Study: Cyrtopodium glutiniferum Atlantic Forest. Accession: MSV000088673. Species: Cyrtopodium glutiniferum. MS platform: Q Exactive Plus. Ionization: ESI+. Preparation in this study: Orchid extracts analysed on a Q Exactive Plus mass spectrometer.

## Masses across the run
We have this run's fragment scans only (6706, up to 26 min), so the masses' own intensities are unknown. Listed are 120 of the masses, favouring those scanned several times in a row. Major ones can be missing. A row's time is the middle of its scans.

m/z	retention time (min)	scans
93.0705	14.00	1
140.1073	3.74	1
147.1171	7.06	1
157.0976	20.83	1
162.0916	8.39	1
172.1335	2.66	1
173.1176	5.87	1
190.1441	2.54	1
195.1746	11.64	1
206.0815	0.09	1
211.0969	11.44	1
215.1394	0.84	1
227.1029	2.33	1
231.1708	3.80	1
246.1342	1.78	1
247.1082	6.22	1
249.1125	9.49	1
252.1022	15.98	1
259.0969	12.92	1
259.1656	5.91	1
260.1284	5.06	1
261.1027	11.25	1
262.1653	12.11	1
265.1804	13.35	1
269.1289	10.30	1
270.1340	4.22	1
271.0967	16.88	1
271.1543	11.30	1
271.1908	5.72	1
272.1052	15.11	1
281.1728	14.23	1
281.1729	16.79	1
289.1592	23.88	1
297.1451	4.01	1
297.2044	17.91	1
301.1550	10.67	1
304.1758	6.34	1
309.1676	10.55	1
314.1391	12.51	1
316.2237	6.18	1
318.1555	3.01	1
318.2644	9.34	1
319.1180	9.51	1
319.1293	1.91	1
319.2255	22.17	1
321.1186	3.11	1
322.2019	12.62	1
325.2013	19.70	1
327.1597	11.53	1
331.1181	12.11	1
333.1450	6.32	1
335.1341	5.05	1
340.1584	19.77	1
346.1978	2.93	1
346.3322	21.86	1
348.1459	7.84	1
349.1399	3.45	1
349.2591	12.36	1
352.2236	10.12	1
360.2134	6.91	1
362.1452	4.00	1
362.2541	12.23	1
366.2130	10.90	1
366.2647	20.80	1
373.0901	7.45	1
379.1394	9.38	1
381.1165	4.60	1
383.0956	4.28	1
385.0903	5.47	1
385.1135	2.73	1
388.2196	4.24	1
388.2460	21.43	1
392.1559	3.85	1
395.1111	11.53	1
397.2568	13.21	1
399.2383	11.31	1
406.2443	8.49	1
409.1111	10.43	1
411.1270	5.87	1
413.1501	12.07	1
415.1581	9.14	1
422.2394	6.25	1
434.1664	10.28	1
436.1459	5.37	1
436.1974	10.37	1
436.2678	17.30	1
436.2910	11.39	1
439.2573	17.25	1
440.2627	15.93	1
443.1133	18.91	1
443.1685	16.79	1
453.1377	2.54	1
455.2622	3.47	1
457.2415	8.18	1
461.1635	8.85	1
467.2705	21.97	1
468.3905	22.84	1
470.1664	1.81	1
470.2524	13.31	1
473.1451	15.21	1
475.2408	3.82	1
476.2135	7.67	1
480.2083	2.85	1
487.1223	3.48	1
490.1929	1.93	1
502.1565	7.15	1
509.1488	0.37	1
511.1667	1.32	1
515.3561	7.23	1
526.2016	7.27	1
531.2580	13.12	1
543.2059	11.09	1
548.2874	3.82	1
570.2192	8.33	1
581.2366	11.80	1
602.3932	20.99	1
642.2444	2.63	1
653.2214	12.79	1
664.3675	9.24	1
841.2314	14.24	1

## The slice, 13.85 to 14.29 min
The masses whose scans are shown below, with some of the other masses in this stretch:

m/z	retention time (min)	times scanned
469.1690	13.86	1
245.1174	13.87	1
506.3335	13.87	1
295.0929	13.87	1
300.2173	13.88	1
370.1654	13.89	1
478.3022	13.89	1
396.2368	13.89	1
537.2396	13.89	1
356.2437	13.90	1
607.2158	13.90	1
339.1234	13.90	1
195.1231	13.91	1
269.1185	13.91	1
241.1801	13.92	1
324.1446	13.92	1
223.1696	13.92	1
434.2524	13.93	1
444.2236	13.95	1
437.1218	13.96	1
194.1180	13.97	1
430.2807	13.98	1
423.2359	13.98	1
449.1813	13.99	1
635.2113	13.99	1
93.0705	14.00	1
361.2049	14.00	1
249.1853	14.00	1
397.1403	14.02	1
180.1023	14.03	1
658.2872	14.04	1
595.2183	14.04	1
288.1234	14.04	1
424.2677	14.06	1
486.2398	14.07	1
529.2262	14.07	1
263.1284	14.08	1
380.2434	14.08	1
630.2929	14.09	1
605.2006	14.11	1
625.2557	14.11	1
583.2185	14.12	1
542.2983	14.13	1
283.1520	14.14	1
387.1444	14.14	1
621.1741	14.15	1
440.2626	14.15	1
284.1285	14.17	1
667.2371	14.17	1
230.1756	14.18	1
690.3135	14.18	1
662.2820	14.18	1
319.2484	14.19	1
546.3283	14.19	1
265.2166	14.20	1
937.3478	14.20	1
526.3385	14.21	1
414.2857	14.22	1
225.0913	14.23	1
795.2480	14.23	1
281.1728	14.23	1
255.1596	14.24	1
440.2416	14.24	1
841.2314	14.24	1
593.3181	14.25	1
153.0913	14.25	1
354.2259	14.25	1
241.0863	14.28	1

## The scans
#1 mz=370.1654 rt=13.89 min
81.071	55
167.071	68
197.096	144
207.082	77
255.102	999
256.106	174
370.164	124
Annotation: Best ion formula, uncertain: C21H24NO5+. (p = 0.81).
Fragment ions: 81.071: C6H9+ | 167.071: C9H11O3+ | 197.096: C14H13O+ | 207.082: C15H11O+ | 255.102: C16H15O3+ | 370.164: C21H24NO5+ precursor

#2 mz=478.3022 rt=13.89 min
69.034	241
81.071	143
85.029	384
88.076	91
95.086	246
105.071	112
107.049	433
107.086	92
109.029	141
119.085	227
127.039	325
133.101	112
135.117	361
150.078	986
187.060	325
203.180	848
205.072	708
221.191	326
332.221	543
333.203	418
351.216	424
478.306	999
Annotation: Ion formula C23H44NO9+; adduct and structure open. (p = 0.99).
Fragment ions: 69.034: C4H5O+ | 81.071: C6H9+ | 85.029: C4H5O2+ | 95.086: C7H11+ | 105.071: C8H9+ | 107.049: C7H7O+ | 107.086: C8H11+ | 109.029: C6H5O2+ | 119.085: C9H11+ | 127.039: C6H7O3+ | 133.101: C10H13+ | 135.117: C10H15+ | 150.078: C5H12NO4+ | 187.060: C8H11O5+ | 203.180: C15H23+ | 205.072: C8H13O6+ | 221.191: C15H25O+ | 478.306: C23H44NO9+ precursor

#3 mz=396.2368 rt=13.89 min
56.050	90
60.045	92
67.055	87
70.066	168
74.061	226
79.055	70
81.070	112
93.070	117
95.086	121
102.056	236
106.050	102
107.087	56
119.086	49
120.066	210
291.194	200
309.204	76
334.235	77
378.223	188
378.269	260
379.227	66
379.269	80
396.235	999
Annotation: Small ions: 120.066 C4H10NO3+, 119.086 C9H11+, 107.087 C8H11+, 106.050 C3H8NO3+, 102.056 C4H8NO2+, 95.086 C7H11+, 93.070 C7H9+, 81.070 C6H9+, 79.055 C6H7+, 74.061 C3H8NO+, 67.055 C5H7+, 60.045 C2H6NO+, 56.050 C3H6N+.

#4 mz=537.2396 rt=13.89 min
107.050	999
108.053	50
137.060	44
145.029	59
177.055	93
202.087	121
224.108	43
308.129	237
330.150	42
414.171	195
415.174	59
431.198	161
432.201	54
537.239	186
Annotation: Ion C33H33N2O5+, likely [M+H]+ of C33H32N2O5; structure open. (p = 0.91).
Fragment ions: 107.050: C7H7O+ | 137.060: C8H9O2+ | 145.029: C9H5O2+ | 177.055: C10H9O3+ | 202.087: C12H12NO2+ | 224.108: C15H14NO+ | 330.150: C22H20NO2+ | 414.171: C26H24NO4+ | 431.198: C26H27N2O4+ | 537.239: C33H33N2O5+ precursor

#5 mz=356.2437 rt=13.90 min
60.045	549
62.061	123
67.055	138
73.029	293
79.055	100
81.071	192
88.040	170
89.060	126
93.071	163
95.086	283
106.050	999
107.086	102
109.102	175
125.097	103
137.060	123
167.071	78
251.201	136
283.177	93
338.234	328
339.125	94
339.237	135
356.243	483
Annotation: Ion C19H34NO5+, likely [M+H]+ of C19H33NO5; structure open. (p = 0.82). Likely class: Carboxylic acids and derivatives.
Fragment ions: 60.045: C2H6NO+ | 62.061: C2H8NO+ | 67.055: C5H7+ | 73.029: C3H5O2+ | 79.055: C6H7+ | 81.071: C6H9+ | 88.040: C3H6NO2+ | 93.071: C7H9+ | 95.086: C7H11+ | 106.050: C3H8NO3+ | 107.086: C8H11+ | 109.102: C8H13+ | 125.097: C8H13O+ | 137.060: C8H9O2+ | 167.071: C9H11O3+ | 251.201: C16H27O2+ | 338.234: C19H32NO4+ (H2O lost) | 356.243: C19H34NO5+ precursor

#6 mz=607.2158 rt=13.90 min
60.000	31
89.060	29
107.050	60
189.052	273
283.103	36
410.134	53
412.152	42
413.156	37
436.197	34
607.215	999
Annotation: Best ion formula, uncertain: C31H36NaO11+. A better scan would help confirm this.

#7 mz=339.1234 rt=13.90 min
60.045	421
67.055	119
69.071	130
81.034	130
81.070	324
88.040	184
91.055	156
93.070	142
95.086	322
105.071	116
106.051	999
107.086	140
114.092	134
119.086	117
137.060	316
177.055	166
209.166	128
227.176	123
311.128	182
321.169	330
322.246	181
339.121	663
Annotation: Ion formula C20H19O5+; adduct and structure open. Another ion of the same compound would help confirm this.

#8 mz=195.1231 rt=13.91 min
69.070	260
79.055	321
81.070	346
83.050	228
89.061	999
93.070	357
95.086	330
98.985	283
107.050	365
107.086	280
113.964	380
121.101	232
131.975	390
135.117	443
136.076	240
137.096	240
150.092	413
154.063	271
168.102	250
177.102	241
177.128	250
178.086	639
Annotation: Best ion formula, uncertain: C8H19O5+. Much of the strong signal is not assigned to this ion.

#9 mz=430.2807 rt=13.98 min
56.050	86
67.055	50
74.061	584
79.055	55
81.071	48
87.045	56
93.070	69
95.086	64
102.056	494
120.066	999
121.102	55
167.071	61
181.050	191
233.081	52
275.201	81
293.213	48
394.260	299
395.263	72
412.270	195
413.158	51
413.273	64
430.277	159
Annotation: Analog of pentadecanoylhomoserine (CCCCCCCCCCCCCCC(=O)NC(CCO)C(=O)O); mass difference +86.0004, +C3H2O3. (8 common, 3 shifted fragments) Formula C22H39NO7, [M+H]+. Treat the relationship as a lead only.
Fragment ions: 56.050: C3H6N+ | 67.055: C5H7+ | 74.061: C3H8NO+ | 81.071: C6H9+ | 95.086: C7H11+ | 102.056: C4H8NO2+ | 120.066: C4H10NO3+ | 167.071: C9H11O3+ | 394.260: C22H36NO5+ (2 H2O lost) | 412.270: C22H38NO6+ (H2O lost)

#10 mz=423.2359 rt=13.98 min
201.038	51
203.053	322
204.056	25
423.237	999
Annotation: Ion C21H36NaO7+, likely [M+Na]+ of C21H36O7; structure open. (p = 0.93).
Structure candidates for C21H36O7 [M+Na]+, most likely first: C=CC(C)(CCC=C(C)C(O)CC=C(C)C)OC1OC(CO)C(O)C(O)C1O (0.10) | something else (0.90)
Fragment ions: 201.038: C6H10NaO6+ | 203.053: C6H12NaO6+ | 423.237: C21H36NaO7+ precursor

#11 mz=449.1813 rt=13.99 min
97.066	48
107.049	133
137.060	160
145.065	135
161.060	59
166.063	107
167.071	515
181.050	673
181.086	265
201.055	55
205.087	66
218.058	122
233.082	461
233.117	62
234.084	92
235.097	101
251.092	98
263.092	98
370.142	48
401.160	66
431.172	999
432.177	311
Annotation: Ion C23H29O9+, likely [M+H]+ of C23H28O9; structure open. (p = 0.99). Likely class: Furanoid lignans.
Fragment ions: 97.066: C6H9O+ | 107.049: C7H7O+ | 137.060: C8H9O2+ | 145.065: C10H9O+ | 161.060: C10H9O2+ | 166.063: C9H10O3+• | 167.071: C9H11O3+ | 181.050: C9H9O4+ | 181.086: C10H13O3+ | 201.055: C12H9O3+ | 205.087: C12H13O3+ | 218.058: C12H10O4+• | 233.082: C13H13O4+ | 235.097: C13H15O4+ | 251.092: C13H15O5+ | 263.092: C14H15O5+ | 401.160: C22H25O7+ (CH4O2 lost) | 431.172: C23H27O8+ (H2O lost)

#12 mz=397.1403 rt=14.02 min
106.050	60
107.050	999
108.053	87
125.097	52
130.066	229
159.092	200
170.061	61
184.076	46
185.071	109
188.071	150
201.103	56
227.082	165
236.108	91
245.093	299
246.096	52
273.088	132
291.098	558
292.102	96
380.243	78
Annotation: Ion C21H21N2O6+, likely [M+H]+ of C21H20N2O6; structure open. (p = 0.99). Likely class: Carboxylic acids and derivatives.
Fragment ions: 106.050: C3H8NO3+ | 107.050: C7H7O+ | 125.097: C8H13O+ | 130.066: C9H8N+ | 159.092: C10H11N2+ | 170.061: C11H8NO+ | 184.076: C12H10NO+ | 185.071: C11H9N2O+ | 188.071: C11H10NO2+ | 201.103: C12H13N2O+ | 227.082: C13H11N2O2+ | 236.108: C16H14NO+ | 245.093: C13H13N2O3+ | 273.088: C14H13N2O4+ | 291.098: C14H15N2O5+

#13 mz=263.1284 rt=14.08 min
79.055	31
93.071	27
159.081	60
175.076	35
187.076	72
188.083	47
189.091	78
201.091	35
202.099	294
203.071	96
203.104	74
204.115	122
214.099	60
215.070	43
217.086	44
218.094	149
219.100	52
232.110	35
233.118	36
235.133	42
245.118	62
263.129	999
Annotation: Ion formula C15H19O4+; adduct and structure open. (p = 1.00).
Fragment ions: 79.055: C6H7+ | 93.071: C7H9+ | 159.081: C11H11O+ | 175.076: C11H11O2+ (C4H8O2 lost) | 187.076: C12H11O2+ (C3H8O2 lost) | 188.083: C12H12O2+• | 189.091: C12H13O2+ (C3H6O2 lost) | 201.091: C13H13O2+ (C2H6O2 lost) | 202.099: C13H14O2+• | 203.071: C12H11O3+ (C3H8O lost) | 204.115: C13H16O2+• | 214.099: C14H14O2+• | 218.094: C13H14O3+• | 232.110: C14H16O3+• | 233.118: C14H17O3+ (CH2O lost) | 235.133: C14H19O3+ (CO lost) | 245.118: C15H17O3+ (H2O lost) | 263.129: C15H19O4+ precursor

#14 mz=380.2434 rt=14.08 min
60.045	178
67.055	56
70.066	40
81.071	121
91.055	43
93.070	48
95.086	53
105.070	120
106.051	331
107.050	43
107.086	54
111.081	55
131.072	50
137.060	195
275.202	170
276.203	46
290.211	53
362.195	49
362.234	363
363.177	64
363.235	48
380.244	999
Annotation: Ion formula C21H34NO5+; adduct and structure open. (p = 0.99).
Fragment ions: 60.045: C2H6NO+ | 67.055: C5H7+ | 70.066: C4H8N+ | 81.071: C6H9+ | 91.055: C7H7+ | 93.070: C7H9+ | 95.086: C7H11+ | 105.070: C8H9+ | 106.051: C3H8NO3+ | 107.050: C7H7O+ | 107.086: C8H11+ | 111.081: C7H11O+ | 131.072: C6H11O3+ | 137.060: C8H9O2+ | 275.202: C18H27O2+ | 362.234: C21H32NO4+ (H2O lost) | 380.244: C21H34NO5+ precursor

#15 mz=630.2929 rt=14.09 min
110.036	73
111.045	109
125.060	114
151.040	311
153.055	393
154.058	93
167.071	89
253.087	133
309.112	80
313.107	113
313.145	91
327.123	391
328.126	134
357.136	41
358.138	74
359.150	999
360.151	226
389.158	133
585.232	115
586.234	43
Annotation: Small ions: 153.055 C8H9O3+, 125.060 C7H9O2+, 111.045 C6H7O2+.

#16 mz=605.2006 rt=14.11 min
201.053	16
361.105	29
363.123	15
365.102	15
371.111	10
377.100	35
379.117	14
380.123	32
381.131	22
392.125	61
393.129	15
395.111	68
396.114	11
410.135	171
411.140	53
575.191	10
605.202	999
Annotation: Ion C31H34NaO11+, likely [M+Na]+ of C31H34O11; structure open. (p = 0.99). Likely class: 2-arylbenzofuran flavonoids.
Structure candidates for C31H34O11 [M+Na]+, most likely first: COc1cc(C(=O)C(CO)Oc2c(OC)cc(C3Oc4c(OC)cc(C=CCO)cc4C3CO)cc2OC)ccc1O (in silico) (0.18) | something else (0.82)
Fragment ions: 201.053: C10H10NaO3+ | 363.123: C20H20NaO5+ | 365.102: C19H18NaO6+ | 371.111: C18H20NaO7+ | 379.117: C20H20NaO6+ | 392.125: C21H21NaO6+• | 395.111: C20H20NaO7+ | 410.135: C21H23NaO7+• | 575.191: C30H32NaO10+ (CH2O lost) | 605.202: C31H34NaO11+ precursor

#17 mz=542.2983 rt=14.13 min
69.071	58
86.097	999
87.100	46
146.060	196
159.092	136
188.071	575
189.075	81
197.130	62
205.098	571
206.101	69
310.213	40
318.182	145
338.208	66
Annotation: Ion C28H40N5O6+, likely [M+H]+ of C28H39N5O6; structure open. (p = 0.99). Likely class: Polypeptides.
Fragment ions: 69.071: C5H9+ | 86.097: C5H12N+ | 146.060: C9H8NO+ | 159.092: C10H11N2+ | 188.071: C11H10NO2+ | 197.130: C10H17N2O2+ | 205.098: C11H13N2O2+ | 338.208: C17H28N3O4+

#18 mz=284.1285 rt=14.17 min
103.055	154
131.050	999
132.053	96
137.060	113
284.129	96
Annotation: Ion formula C17H18NO3+; adduct and structure open. (p = 1.00). Likely class: Cinnamic acids and derivatives.
Fragment ions: 103.055: C8H7+ | 131.050: C9H7O+ | 137.060: C8H9O2+ | 284.129: C17H18NO3+ precursor

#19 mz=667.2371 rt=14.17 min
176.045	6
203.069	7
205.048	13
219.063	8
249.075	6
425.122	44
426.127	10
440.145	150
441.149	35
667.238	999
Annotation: [M+Na]+ of C33H40O13; a weak lead is COc1cc(C(O)C(CO)Oc2c(OC)cc(C3OCC4C(c5cc(OC)c(O)c(OC)c5)OCC34)cc2OC)cc(OC)c1O or something close to it. (p = 0.52). Likely class: Furanoid lignans.
Structure candidates for C33H40O13 [M+Na]+, most likely first: COc1cc(C(O)C(CO)Oc2c(OC)cc(C3OCC4C(c5cc(OC)c(O)c(OC)c5)OCC34)cc2OC)cc(OC)c1O (0.18) | COc1cc(C2OCC3C(c4cc(OC)c(OC(CO)C(O)c5ccc(OC)c(O)c5OC)c(OC)c4)OCC23)cc(OC)c1O (0.13) | something else (0.69)
Fragment ions: 203.069: C10H12NaO3+ | 205.048: C9H10NaO4+ | 219.063: C10H12NaO4+ | 249.075: C11H14NaO5+ | 440.145: C22H25NaO8+• | 667.238: C33H40NaO13+ precursor

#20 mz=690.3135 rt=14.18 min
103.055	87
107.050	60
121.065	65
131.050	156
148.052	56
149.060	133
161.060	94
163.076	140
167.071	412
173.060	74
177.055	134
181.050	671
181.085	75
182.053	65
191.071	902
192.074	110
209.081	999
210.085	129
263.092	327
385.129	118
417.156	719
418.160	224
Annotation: Ion C35H48NO13+, likely [M+NH4]+ of C35H44O13; structure open. (p = 0.99).
Fragment ions: 103.055: C8H7+ | 107.050: C7H7O+ | 121.065: C8H9O+ | 131.050: C9H7O+ | 149.060: C9H9O2+ | 161.060: C10H9O2+ | 163.076: C10H11O2+ | 167.071: C9H11O3+ | 173.060: C11H9O2+ | 177.055: C10H9O3+ | 181.050: C9H9O4+ | 191.071: C11H11O3+ | 209.081: C11H13O4+ | 263.092: C14H15O5+ | 385.129: C21H21O7+ | 417.156: C22H25O8+

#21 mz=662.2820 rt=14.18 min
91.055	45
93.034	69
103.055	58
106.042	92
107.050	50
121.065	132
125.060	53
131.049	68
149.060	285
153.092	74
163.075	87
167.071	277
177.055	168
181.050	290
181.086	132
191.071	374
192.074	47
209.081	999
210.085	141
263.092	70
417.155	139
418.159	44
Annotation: Appears at about the same time as scan 19, and the two masses fit one molecule, C33H40O13, as [M+Na]+ there and [M+NH4]+ here. The ion is then C33H44NO13+.
Fragment ions: 91.055: C7H7+ | 93.034: C6H5O+ | 103.055: C8H7+ | 107.050: C7H7O+ | 121.065: C8H9O+ | 125.060: C7H9O2+ | 131.049: C9H7O+ | 149.060: C9H9O2+ | 153.092: C9H13O2+ | 163.075: C10H11O2+ | 167.071: C9H11O3+ | 177.055: C10H9O3+ | 181.050: C9H9O4+ | 181.086: C10H13O3+ | 191.071: C11H11O3+ | 209.081: C11H13O4+ | 263.092: C14H15O5+ | 417.155: C22H25O8+

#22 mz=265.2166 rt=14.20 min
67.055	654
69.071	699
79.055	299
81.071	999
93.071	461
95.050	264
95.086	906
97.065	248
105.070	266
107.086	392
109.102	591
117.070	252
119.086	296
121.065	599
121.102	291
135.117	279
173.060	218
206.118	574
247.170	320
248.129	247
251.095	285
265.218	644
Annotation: Ion formula C17H29O2+; adduct and structure open. (p = 1.00). Likely class: Fatty Acyls.
Fragment ions: 67.055: C5H7+ | 69.071: C5H9+ | 79.055: C6H7+ | 81.071: C6H9+ | 93.071: C7H9+ | 95.050: C6H7O+ | 95.086: C7H11+ | 97.065: C6H9O+ | 105.070: C8H9+ | 107.086: C8H11+ | 109.102: C8H13+ | 117.070: C9H9+ | 119.086: C9H11+ | 121.065: C8H9O+ | 121.102: C9H13+ | 135.117: C10H15+ | 265.218: C17H29O2+ precursor

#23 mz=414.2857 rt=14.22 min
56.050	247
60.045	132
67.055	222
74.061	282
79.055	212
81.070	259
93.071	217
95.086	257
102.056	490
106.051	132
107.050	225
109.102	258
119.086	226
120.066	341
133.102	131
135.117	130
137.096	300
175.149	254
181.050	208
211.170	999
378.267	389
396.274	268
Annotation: Small ions: 135.117 C10H15+, 133.102 C10H13+, 120.066 C4H10NO3+, 119.086 C9H11+, 109.102 C8H13+, 107.050 C7H7O+, 106.051 C3H8NO3+, 102.056 C4H8NO2+, 95.086 C7H11+, 93.071 C7H9+, 81.070 C6H9+, 79.055 C6H7+, 74.061 C3H8NO+, 67.055 C5H7+.

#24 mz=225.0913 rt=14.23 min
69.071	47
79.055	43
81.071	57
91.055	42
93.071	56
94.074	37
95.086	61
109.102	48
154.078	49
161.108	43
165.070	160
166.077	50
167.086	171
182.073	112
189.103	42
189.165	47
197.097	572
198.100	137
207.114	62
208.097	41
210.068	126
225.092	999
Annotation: Ion formula C15H13O2+; adduct and structure open. (p = 0.99).
Fragment ions: 79.055: C6H7+ | 91.055: C7H7+ | 93.071: C7H9+ | 165.070: C13H9+ (C2H4O2 lost) | 167.086: C13H11+ (C2H2O2 lost) | 182.073: C13H10O+• | 197.097: C14H13O+ (CO lost) | 210.068: C14H10O2+• | 225.092: C15H13O2+ precursor

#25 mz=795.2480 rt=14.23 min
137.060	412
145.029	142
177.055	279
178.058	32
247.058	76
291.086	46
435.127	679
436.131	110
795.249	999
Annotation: Ion C38H44NaO17+, likely [M+Na]+ of C38H44O17; structure open. (p = 0.92).
Fragment ions: 137.060: C8H9O2+ | 145.029: C9H5O2+ | 177.055: C10H9O3+ | 247.058: C11H12NaO5+ | 291.086: C13H16NaO6+ | 435.127: C19H24NaO10+ | 795.249: C38H44NaO17+ precursor

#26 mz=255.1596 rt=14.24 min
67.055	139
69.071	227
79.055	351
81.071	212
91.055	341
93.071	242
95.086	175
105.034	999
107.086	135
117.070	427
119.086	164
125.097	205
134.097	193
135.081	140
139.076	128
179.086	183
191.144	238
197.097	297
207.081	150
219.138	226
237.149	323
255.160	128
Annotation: Ion C14H23O4+, likely [M+H]+ of C14H22O4; structure open. (p = 0.83).
Fragment ions: 67.055: C5H7+ | 69.071: C5H9+ | 79.055: C6H7+ | 81.071: C6H9+ | 91.055: C7H7+ | 93.071: C7H9+ | 95.086: C7H11+ | 105.034: C7H5O+ | 107.086: C8H11+ | 117.070: C9H9+ | 119.086: C9H11+ | 125.097: C8H13O+ | 135.081: C9H11O+ | 139.076: C8H11O2+ | 191.144: C13H19O+ (CH2O2 + H2O lost) | 219.138: C14H19O2+ (2 H2O lost) | 237.149: C14H21O3+ (H2O lost) | 255.160: C14H23O4+ precursor

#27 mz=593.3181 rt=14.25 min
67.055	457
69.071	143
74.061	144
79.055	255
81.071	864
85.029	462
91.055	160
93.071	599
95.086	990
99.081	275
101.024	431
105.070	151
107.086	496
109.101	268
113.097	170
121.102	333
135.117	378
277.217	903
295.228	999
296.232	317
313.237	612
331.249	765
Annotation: Best ion formula, uncertain: C28H49O13+. (p = 0.65).
Fragment ions: 67.055: C5H7+ | 69.071: C5H9+ | 79.055: C6H7+ | 81.071: C6H9+ | 85.029: C4H5O2+ | 91.055: C7H7+ | 93.071: C7H9+ | 95.086: C7H11+ | 99.081: C6H11O+ | 101.024: C4H5O3+ | 105.070: C8H9+ | 107.086: C8H11+ | 109.101: C8H13+ | 113.097: C7H13O+ | 121.102: C9H13+ | 135.117: C10H15+ | 277.217: C18H29O2+ | 295.228: C18H31O3+ | 331.249: C18H35O5+

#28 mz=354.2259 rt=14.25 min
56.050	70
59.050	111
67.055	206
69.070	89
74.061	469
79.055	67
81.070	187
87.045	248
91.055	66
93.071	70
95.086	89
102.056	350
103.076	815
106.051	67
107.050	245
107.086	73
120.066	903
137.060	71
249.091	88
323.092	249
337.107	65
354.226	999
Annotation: Small ions: 120.066 C4H10NO3+, 107.086 C8H11+, 107.050 C7H7O+, 106.051 C3H8NO3+, 103.076 C5H11O2+, 102.056 C4H8NO2+, 95.086 C7H11+, 93.071 C7H9+, 91.055 C7H7+, 87.045 C4H7O2+, 81.070 C6H9+, 79.055 C6H7+, 74.061 C3H8NO+, 69.070 C5H9+, 67.055 C5H7+. Candidate ion formulas, none certain: C17H31F3NO3+ 0.20.

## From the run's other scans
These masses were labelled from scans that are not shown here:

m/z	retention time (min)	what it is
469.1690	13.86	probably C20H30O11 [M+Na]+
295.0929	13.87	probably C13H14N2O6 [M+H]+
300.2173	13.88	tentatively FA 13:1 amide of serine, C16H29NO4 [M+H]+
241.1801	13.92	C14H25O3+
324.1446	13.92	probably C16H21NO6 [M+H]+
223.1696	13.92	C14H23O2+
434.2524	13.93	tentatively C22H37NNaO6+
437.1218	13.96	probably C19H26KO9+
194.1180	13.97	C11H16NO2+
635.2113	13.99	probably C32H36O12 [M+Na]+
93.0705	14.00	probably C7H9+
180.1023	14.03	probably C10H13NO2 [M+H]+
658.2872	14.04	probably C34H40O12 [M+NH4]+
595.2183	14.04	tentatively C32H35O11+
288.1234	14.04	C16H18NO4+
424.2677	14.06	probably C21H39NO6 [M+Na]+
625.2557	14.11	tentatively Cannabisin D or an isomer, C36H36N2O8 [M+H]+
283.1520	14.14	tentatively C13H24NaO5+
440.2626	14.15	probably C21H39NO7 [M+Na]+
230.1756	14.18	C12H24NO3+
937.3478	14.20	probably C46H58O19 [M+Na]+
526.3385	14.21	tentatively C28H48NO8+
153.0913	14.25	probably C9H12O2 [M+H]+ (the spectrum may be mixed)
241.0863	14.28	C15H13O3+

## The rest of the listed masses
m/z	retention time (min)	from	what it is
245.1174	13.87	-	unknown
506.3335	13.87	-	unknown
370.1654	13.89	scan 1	tentatively C21H24NO5+
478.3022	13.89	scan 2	C23H44NO9+
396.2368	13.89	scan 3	unknown
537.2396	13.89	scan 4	probably C33H32N2O5 [M+H]+
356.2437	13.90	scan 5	probably C19H33NO5 [M+H]+
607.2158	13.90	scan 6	tentatively C31H36NaO11+
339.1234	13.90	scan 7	probably C20H19O5+
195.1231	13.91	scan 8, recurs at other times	tentatively C8H19O5+ (the spectrum may be mixed) (perhaps background, or a peak's tail)
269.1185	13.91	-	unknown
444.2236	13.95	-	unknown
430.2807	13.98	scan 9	probably C22H39NO7 [M+H]+
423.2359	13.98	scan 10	probably C21H36O7 [M+Na]+
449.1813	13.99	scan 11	probably C23H28O9 [M+H]+
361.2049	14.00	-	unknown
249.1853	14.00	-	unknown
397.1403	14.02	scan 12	probably C21H20N2O6 [M+H]+
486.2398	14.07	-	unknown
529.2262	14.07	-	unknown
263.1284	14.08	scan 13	C15H19O4+
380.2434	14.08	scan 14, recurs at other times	C21H34NO5+ (perhaps background, or a peak's tail)
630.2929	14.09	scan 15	unknown
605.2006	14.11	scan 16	probably C31H34O11 [M+Na]+
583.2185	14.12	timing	probably [M+H]+ of the molecule that gives 605.2006 (C31H34O11)
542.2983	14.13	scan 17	probably C28H39N5O6 [M+H]+
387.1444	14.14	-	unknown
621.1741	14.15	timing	probably [M+K]+ of the molecule that gives 605.2006 (C31H34O11)
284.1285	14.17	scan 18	C17H18NO3+
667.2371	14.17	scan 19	tentatively COc1cc(C(O)C(CO)Oc2c(OC)cc(C3OCC4C(c5cc(OC)c(O)c(OC)c5)OCC34)cc2OC)cc(OC)c1O or an isomer, C33H40O13 [M+Na]+
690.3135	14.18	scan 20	probably C35H44O13 [M+NH4]+
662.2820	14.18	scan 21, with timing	probably [M+NH4]+ of the molecule that gives 667.2371 (C33H40O13)
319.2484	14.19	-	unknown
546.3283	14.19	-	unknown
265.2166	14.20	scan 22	C17H29O2+
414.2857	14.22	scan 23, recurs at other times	unknown (perhaps background, or a peak's tail)
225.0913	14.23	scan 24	C15H13O2+
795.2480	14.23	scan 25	probably C38H44O17 [M+Na]+
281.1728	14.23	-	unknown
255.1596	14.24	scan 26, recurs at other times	probably C14H22O4 [M+H]+ (perhaps background, or a peak's tail)
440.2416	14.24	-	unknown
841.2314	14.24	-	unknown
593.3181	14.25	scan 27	tentatively C28H49O13+
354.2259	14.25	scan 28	unknown

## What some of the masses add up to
- At 14.11 min, 3 masses probably come from one molecule, C31H34O11: 605.2006 [M+Na]+, 583.2185 [M+H]+ and 621.1741 [M+K]+.
- At 14.17 min, 2 masses probably come from one molecule, tentatively COc1cc(C(O)C(CO)Oc2c(OC)cc(C3OCC4C(c5cc(OC)c(O)c(OC)c5)OCC34)cc2OC)cc(OC)c1O or an isomer (C33H40O13): 667.2371 [M+Na]+ and 662.2820 [M+NH4]+.